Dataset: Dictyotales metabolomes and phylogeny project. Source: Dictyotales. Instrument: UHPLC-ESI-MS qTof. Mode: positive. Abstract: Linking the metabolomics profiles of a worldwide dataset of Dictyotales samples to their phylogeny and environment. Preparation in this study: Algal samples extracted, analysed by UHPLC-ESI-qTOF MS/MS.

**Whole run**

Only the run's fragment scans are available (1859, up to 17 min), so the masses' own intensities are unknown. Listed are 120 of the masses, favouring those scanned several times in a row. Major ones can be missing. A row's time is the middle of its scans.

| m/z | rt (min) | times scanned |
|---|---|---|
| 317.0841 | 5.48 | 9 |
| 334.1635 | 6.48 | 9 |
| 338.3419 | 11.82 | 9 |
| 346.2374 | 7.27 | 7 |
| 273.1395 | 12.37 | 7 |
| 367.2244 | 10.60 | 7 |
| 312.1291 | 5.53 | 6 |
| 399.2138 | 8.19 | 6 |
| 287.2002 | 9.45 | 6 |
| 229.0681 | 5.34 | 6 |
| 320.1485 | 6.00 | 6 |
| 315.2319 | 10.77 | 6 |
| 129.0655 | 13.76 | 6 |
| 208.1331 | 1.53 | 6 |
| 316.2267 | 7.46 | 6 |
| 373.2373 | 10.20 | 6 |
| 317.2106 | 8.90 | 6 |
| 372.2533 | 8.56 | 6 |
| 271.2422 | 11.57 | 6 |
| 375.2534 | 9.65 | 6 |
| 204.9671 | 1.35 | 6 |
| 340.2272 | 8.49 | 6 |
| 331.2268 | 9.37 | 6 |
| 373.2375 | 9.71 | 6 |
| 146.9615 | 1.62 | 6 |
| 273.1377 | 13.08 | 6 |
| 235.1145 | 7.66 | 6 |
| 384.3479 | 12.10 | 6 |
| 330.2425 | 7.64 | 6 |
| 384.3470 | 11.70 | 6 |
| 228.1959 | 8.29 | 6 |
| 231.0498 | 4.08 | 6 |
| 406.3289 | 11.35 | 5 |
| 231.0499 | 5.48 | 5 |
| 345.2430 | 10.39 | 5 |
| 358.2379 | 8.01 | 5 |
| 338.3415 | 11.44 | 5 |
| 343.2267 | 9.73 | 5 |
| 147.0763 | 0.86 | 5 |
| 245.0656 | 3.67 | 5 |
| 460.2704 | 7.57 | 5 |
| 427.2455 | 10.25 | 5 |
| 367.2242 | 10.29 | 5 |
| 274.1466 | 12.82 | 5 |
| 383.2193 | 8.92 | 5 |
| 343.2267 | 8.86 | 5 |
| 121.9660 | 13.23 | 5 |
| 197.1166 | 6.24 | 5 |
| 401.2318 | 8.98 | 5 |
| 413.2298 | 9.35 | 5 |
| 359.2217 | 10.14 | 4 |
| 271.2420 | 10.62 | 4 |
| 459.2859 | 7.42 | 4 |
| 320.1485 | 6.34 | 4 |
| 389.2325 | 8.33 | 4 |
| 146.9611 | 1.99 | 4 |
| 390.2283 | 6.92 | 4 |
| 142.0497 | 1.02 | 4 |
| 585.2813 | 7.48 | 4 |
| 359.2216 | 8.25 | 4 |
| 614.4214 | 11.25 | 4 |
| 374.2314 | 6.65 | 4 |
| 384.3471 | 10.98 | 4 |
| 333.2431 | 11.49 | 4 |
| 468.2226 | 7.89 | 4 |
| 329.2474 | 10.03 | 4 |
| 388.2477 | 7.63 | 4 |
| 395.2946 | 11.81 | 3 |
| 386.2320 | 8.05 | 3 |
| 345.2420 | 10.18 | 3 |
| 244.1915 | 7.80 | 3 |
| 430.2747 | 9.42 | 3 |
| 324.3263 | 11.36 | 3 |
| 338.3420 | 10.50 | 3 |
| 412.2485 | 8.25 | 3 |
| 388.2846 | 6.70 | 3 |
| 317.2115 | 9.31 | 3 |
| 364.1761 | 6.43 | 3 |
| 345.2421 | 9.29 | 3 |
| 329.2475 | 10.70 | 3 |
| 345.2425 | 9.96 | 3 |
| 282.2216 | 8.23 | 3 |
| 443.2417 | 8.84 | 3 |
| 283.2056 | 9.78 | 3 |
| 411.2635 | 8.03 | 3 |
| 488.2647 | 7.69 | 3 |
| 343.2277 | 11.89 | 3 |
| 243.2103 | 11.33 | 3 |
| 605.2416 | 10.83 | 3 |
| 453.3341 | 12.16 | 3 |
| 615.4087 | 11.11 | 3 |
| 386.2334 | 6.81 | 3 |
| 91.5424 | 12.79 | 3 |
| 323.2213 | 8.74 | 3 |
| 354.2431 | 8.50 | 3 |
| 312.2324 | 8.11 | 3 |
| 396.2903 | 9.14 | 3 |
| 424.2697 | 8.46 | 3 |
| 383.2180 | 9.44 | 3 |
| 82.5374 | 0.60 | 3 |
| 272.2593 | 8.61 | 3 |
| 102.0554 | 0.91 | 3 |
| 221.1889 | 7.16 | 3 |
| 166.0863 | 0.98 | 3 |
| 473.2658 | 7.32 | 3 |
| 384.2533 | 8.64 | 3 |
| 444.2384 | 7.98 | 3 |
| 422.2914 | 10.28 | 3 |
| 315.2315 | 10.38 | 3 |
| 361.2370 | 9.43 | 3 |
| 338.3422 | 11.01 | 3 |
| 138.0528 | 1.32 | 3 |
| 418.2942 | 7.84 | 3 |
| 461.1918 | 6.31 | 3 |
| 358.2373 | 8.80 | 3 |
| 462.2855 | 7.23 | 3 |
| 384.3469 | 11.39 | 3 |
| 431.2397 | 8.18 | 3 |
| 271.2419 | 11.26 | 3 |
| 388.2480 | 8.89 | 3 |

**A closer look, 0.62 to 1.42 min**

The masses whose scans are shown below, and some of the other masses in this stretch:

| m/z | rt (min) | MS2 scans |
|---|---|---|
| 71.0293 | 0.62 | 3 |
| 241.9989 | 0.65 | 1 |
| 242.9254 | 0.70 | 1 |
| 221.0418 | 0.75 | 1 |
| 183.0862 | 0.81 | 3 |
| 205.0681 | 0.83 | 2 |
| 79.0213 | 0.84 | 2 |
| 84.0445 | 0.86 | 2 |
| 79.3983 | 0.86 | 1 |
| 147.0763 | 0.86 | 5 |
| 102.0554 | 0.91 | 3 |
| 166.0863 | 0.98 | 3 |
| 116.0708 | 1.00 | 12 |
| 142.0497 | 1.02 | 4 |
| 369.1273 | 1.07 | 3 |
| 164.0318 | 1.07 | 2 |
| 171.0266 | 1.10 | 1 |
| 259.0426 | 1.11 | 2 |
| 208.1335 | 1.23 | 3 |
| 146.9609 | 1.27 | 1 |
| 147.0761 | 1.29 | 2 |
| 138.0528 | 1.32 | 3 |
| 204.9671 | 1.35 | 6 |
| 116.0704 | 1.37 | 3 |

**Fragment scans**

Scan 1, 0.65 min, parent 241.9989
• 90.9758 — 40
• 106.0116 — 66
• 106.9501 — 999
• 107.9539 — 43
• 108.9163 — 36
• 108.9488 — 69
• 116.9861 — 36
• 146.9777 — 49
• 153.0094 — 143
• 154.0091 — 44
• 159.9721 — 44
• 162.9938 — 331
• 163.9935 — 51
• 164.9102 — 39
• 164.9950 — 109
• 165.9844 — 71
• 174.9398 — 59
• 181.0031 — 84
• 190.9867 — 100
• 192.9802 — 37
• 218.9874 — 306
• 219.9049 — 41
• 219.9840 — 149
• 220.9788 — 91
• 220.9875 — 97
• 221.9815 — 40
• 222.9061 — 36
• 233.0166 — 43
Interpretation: Likely inorganic or metal-containing ion.

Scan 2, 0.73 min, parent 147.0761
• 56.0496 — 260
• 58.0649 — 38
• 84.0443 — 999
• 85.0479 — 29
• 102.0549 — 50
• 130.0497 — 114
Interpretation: Level 2: Glutamine | C5H10N2O3 | [M+H]+ | NC(=O)CCC(N)C(=O)O Could also be Isoglutamine (N=C(O)C(N)CCC(=O)O). Class: Organic acids and derivatives > Carboxylic acids and derivatives.
Fragment ions: m/z 56.0496 C3H6N+ | m/z 84.0443 C4H6NO+ | m/z 102.0549 C4H8NO2+ | m/z 130.0497 C5H8NO3+

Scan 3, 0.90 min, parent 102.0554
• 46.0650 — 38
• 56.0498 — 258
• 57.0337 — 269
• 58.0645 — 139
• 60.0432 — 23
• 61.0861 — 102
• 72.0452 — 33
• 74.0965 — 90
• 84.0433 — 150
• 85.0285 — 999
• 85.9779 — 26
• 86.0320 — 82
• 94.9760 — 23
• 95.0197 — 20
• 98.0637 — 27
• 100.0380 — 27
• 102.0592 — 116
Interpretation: Likely formula C4H7NO2 ([M+H]+, ion C4H8NO2+).
Possible structures for C4H7NO2 [M+H]+ (probability): 0.13 Homoserine lactone, NC1CCOC1=O | 0.04 4-aminooxolan-2-one, NC1COC(=O)C1 | 0.03 Acetoacetamide, CC(=O)CC(N)=O | 0.03 5-aminooxolan-2-one, NC1CCC(=O)O1 | 0.77 other
Fragment ions: m/z 56.0498 C3H6N+ | m/z 57.0337 C3H5O+ | m/z 58.0645 C3H8N+ | m/z 85.0285 C4H5O2+

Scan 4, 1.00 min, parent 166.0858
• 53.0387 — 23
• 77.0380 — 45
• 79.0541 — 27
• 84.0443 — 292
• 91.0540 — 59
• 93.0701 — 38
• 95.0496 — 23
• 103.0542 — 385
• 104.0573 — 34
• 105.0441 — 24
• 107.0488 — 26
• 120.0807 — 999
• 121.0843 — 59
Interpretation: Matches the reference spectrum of Phenylalanine. Formula C9H11NO2, ion [M+H]+, structure C(N)(Cc1ccccc1)C(=O)O.
Fragment ions: m/z 53.0387 C4H5+ | m/z 79.0541 C6H7+ from *c1ccccc1 | m/z 91.0540 C7H7+ benzyl/tropylium | m/z 93.0701 C7H9+ from *Cc1ccccc1 | m/z 95.0496 C6H7O+ | m/z 103.0542 C8H7+ | m/z 107.0488 C7H7O+ | m/z 120.0807 C8H10N+ phenylalanine immonium

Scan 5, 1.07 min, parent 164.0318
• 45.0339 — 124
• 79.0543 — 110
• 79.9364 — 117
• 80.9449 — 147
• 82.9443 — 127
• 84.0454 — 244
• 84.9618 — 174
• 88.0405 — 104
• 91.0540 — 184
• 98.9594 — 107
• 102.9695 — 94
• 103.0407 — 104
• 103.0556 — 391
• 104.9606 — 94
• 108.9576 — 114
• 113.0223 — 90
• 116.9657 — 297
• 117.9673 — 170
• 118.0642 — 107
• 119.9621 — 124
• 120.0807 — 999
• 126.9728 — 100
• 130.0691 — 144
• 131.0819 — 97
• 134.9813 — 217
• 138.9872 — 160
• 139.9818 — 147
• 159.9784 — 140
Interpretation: The ion is C6H7NNaO3+. This ion alone may not settle the call. Some main peaks are unassigned, so the spectrum may be mixed.

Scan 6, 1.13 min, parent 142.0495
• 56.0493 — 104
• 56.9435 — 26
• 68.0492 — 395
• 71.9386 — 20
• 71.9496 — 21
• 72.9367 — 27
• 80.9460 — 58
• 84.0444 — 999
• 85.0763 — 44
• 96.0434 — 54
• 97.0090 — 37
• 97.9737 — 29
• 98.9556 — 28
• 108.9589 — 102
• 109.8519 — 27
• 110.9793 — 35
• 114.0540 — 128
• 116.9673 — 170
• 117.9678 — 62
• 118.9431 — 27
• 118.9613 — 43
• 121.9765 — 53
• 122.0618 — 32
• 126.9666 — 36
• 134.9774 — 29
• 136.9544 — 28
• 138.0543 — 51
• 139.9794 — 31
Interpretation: Likely formula C6H7NO3 ([M+H]+, ion C6H8NO3+).
Fragment ions: m/z 56.0493 C3H6N+ | m/z 68.0492 C4H6N+ | m/z 84.0444 C4H6NO+ | m/z 96.0434 C5H6NO+ | m/z 114.0540 C5H8NO2+

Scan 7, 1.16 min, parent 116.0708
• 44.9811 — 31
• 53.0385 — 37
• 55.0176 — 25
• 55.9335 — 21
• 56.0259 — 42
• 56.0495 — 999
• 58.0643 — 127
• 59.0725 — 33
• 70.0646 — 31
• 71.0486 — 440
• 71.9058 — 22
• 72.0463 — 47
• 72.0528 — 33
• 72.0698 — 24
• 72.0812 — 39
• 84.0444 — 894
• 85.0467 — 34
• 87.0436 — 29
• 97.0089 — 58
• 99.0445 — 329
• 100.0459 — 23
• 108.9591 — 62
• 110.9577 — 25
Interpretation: Likely formula C5H9NO2 ([M+H]+, ion C5H10NO2+).
Possible structures for C5H9NO2 [M+H]+ (probability): 0.05 2-methoxy-3,4-dihydro-2H-pyrrol-5-ol, COC1CCC(O)=N1 | 0.05 methyl (E)-4-aminobut-2-enoate, COC(=O)C=CCN | 0.90 other
Fragment ions: m/z 56.0495 C3H6N+ | m/z 58.0643 C3H8N+ | m/z 71.0486 C4H7O+ | m/z 84.0444 C4H6NO+ | m/z 99.0445 C5H7O2+

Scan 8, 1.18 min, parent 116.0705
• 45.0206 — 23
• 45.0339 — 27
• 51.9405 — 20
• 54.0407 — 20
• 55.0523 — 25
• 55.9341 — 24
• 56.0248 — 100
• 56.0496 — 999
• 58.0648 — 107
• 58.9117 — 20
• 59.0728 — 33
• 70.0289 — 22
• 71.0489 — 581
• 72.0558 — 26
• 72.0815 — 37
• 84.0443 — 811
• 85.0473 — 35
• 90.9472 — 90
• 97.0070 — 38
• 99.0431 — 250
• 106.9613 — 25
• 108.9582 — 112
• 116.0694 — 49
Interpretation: The ion is C5H10NO2+.
Fragment ions: m/z 56.0496 C3H6N+ | m/z 58.0648 C3H8N+ | m/z 71.0489 C4H7O+ | m/z 84.0443 C4H6NO+ | m/z 99.0431 C5H7O2+ | m/z 116.0694 C5H10NO2+ precursor

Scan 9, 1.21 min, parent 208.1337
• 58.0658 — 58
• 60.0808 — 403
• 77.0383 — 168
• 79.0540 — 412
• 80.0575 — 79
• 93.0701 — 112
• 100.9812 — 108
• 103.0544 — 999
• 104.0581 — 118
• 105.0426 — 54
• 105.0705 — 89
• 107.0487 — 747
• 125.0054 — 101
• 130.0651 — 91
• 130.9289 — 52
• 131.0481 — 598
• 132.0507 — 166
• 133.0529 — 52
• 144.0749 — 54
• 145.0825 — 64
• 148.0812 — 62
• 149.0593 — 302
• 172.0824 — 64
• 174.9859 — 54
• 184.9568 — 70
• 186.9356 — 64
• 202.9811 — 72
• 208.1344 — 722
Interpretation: The ion is C12H18NO2+.
Fragment ions: m/z 58.0658 C3H8N+ | m/z 60.0808 C3H10N+ | m/z 77.0383 C6H5+ | m/z 79.0540 C6H7+ | m/z 93.0701 C7H9+ | m/z 103.0544 C8H7+ | m/z 105.0705 C8H9+ | m/z 107.0487 C7H7O+ | m/z 130.0651 C9H8N+ | m/z 149.0593 C9H9O2+ | m/z 208.1344 C12H18NO2+ precursor

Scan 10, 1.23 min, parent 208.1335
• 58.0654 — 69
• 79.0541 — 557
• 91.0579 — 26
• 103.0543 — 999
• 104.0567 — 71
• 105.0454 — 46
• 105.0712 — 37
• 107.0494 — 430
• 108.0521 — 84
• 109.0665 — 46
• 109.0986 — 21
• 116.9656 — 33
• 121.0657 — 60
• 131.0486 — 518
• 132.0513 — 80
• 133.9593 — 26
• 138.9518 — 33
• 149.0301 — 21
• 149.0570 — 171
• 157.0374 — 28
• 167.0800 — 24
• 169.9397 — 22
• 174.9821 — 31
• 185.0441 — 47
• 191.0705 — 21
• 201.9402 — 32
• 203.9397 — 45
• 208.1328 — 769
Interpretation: The ion is C12H18NO2+.
Fragment ions: m/z 58.0654 C3H8N+ | m/z 79.0541 C6H7+ | m/z 103.0543 C8H7+ | m/z 107.0494 C7H7O+ | m/z 121.0657 C8H9O+ | m/z 131.0486 C9H7O+ | m/z 208.1328 C12H18NO2+ precursor

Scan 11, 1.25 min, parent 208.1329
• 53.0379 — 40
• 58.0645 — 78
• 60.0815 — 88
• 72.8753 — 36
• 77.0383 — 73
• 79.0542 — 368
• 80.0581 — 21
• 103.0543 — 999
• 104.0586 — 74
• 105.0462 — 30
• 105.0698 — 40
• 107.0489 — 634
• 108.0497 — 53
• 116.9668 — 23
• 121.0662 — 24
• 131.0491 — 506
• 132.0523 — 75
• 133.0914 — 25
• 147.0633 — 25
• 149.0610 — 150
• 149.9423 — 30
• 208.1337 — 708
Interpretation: Tentative: Phenylalanine betaine (C12H17NO2, [M+H]+), C[N+](C)(C)C(Cc1ccccc1)C(=O)[O-], or a close isomer.
Fragment ions: m/z 58.0645 C3H8N+ | m/z 60.0815 C3H10N+ | m/z 77.0383 C6H5+ | m/z 79.0542 C6H7+ | m/z 103.0543 C8H7+ | m/z 107.0489 C7H7O+ | m/z 131.0491 C9H7O+ | m/z 208.1337 C12H18NO2+ precursor

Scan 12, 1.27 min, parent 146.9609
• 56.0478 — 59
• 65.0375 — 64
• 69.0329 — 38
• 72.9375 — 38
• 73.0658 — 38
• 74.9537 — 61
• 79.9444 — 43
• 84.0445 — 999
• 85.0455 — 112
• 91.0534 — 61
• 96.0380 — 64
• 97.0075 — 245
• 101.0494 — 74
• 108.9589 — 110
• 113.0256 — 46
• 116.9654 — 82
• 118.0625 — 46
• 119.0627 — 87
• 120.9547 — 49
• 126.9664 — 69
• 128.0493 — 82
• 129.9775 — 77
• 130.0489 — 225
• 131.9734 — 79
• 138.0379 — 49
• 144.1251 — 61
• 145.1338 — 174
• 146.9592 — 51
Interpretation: Tentative composition C2H5Cl2O3+. This ion alone may not settle the call. Some main peaks are unassigned, so the spectrum may be mixed.

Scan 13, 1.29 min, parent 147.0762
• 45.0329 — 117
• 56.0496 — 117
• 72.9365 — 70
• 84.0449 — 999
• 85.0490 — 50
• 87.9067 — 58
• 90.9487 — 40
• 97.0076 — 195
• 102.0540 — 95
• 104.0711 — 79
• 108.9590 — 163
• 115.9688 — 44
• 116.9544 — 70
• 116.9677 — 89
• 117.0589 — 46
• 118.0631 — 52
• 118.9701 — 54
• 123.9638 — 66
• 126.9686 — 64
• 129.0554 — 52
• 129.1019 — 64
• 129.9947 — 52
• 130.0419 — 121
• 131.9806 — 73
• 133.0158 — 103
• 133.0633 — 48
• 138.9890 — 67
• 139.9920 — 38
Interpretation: The ion is C5H11N2O3+.
Possible structures for C5H10N2O3 [M+H]+ (probability): 0.24 Glutamine, NC(=O)CCC(N)C(=O)O | 0.76 other
Fragment ions: m/z 45.0329 C2H5O+ | m/z 56.0496 C3H6N+ | m/z 84.0449 C4H6NO+ | m/z 102.0540 C4H8NO2+ | m/z 104.0711 C4H10NO2+

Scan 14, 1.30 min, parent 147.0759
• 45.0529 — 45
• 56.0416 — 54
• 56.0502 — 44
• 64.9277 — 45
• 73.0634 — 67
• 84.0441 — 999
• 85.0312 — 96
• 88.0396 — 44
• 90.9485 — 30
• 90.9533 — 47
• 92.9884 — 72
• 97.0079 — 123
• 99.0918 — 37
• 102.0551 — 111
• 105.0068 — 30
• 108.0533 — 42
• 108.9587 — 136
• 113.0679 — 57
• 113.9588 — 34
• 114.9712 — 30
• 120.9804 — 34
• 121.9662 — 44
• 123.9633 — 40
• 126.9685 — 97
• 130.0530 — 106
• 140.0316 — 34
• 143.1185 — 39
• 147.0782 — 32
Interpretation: Likely formula C5H10N2O3 ([M+H]+, ion C5H11N2O3+).
Possible structures for C5H10N2O3 [M+H]+ (probability): 0.23 Glutamine, NC(=O)CCC(N)C(=O)O | 0.77 other
Fragment ions: m/z 56.0502 C3H6N+ | m/z 84.0441 C4H6NO+ | m/z 88.0396 C3H6NO2+ | m/z 102.0551 C4H8NO2+

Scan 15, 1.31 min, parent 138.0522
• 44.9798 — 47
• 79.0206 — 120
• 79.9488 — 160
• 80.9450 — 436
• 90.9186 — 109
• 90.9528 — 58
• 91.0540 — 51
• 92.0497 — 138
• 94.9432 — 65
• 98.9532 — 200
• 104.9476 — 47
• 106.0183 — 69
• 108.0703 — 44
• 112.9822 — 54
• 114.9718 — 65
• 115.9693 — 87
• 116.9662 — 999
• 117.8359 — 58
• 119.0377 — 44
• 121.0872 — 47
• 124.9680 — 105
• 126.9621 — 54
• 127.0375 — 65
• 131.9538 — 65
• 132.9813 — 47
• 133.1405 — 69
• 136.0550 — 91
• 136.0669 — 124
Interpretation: The ion is C5H9NNaO2+. This ion alone may not settle the call. Some main peaks are unassigned, so the spectrum may be mixed.

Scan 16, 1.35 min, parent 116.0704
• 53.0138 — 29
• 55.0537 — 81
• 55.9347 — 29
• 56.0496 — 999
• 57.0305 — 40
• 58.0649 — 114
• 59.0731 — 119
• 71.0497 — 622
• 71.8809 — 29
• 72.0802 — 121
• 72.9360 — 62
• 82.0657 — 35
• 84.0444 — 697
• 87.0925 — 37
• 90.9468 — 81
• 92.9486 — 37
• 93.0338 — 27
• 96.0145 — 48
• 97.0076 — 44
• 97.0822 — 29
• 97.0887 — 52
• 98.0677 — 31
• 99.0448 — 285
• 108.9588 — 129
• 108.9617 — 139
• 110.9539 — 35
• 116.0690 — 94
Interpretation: Likely formula C5H9NO2 ([M+H]+, ion C5H10NO2+).
Possible structures for C5H9NO2 [M+H]+ (probability): 0.05 2-methoxy-3,4-dihydro-2H-pyrrol-5-ol, COC1CCC(O)=N1 | 0.05 methyl (E)-4-aminobut-2-enoate, COC(=O)C=CCN | 0.90 other
Fragment ions: m/z 55.0537 C4H7+ | m/z 56.0496 C3H6N+ | m/z 58.0649 C3H8N+ | m/z 71.0497 C4H7O+ | m/z 72.0802 C4H10N+ | m/z 84.0444 C4H6NO+ | m/z 99.0448 C5H7O2+

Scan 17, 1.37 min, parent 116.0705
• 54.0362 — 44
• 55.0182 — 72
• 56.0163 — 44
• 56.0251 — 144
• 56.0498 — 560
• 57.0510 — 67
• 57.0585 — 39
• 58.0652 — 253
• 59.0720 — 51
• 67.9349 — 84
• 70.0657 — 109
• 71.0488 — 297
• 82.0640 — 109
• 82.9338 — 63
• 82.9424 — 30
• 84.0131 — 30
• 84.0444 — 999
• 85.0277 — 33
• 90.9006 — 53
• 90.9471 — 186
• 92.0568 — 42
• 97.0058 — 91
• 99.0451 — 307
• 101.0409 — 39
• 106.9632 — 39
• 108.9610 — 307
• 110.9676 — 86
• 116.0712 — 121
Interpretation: Likely formula C5H9NO2 ([M+H]+, ion C5H10NO2+).
Possible structures for C5H9NO2 [M+H]+ (probability): 0.05 2-methoxy-3,4-dihydro-2H-pyrrol-5-ol, COC1CCC(O)=N1 | 0.05 methyl (E)-4-aminobut-2-enoate, COC(=O)C=CCN | 0.90 other
Fragment ions: m/z 55.0182 C3H3O+ | m/z 56.0498 C3H6N+ | m/z 58.0652 C3H8N+ | m/z 70.0657 C4H8N+ | m/z 71.0488 C4H7O+ | m/z 84.0444 C4H6NO+ | m/z 116.0712 C5H10NO2+ precursor

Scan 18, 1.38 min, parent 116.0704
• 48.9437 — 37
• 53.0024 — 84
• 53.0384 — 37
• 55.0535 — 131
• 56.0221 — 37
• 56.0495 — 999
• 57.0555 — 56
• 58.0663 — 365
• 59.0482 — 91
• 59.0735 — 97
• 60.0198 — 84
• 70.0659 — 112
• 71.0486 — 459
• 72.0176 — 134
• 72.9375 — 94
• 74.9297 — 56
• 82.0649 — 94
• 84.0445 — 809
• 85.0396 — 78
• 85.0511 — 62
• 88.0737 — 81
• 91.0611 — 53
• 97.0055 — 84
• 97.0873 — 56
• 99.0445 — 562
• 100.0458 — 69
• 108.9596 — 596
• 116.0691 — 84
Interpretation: Likely formula C5H9NO2 ([M+H]+, ion C5H10NO2+).
Possible structures for C5H9NO2 [M+H]+ (probability): 0.05 2-methoxy-3,4-dihydro-2H-pyrrol-5-ol, COC1CCC(O)=N1 | 0.05 methyl (E)-4-aminobut-2-enoate, COC(=O)C=CCN | 0.90 other
Fragment ions: m/z 53.0024 C3HO+ | m/z 55.0535 C4H7+ | m/z 56.0495 C3H6N+ | m/z 59.0482 C3H7O+ | m/z 70.0659 C4H8N+ | m/z 71.0486 C4H7O+ | m/z 84.0445 C4H6NO+ | m/z 99.0445 C5H7O2+

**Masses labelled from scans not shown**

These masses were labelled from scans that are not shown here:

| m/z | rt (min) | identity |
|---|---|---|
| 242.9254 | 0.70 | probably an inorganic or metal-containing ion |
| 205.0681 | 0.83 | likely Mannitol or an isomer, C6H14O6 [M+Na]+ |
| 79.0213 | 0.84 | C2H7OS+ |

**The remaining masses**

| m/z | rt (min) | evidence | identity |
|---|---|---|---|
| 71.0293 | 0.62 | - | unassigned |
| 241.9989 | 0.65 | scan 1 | probably an inorganic or metal-containing ion |
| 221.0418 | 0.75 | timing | probably [M+K]+ of the molecule that gives 205.0681 (likely Mannitol or an isomer) |
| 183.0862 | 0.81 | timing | probably [M+H]+ of the molecule that gives 205.0681 (likely Mannitol or an isomer) |
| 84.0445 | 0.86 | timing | probably [M+H-H2O]+ of the molecule that gives 102.0554 (C4H7NO2) |
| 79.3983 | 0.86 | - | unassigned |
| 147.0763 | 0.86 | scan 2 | putatively Glutamine or an isomer, C5H10N2O3 [M+H]+ |
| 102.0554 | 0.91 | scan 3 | probably C4H7NO2 [M+H]+ |
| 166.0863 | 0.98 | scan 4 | putatively Phenylalanine, C9H11NO2 [M+H]+ |
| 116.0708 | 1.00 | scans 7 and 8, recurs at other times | probably C5H9NO2 [M+H]+ (perhaps background, or a peak's tail) |
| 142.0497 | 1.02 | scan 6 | probably C6H7NO3 [M+H]+ |
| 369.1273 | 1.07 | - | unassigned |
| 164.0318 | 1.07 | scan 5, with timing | probably [M+Na]+ of the molecule that gives 142.0497 (C6H7NO3) |
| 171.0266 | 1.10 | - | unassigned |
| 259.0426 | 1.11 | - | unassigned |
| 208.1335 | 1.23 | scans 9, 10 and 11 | tentatively Phenylalanine betaine or an isomer, C12H17NO2 [M+H]+ |
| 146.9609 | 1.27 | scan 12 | tentatively C2H5Cl2O3+ (the spectrum may be mixed) |
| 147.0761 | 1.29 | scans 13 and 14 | probably C5H10N2O3 [M+H]+ |
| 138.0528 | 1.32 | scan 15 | probably C5H9NNaO2+ (the spectrum may be mixed) |
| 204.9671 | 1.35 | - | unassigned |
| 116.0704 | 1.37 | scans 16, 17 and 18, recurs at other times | probably C5H9NO2 [M+H]+ (perhaps background, or a peak's tail) |

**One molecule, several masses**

- At 0.83 min, 3 masses probably come from one molecule, likely Mannitol or an isomer (C6H14O6): 205.0681 [M+Na]+, 183.0862 [M+H]+ and 221.0418 [M+K]+.
- At 0.91 min, 2 masses probably come from one molecule, C4H7NO2: 102.0554 [M+H]+ and 84.0445 [M+H-H2O]+.
- At 1.02 min, 2 masses probably come from one molecule, C6H7NO3: 142.0497 [M+H]+ and 164.0318 [M+Na]+.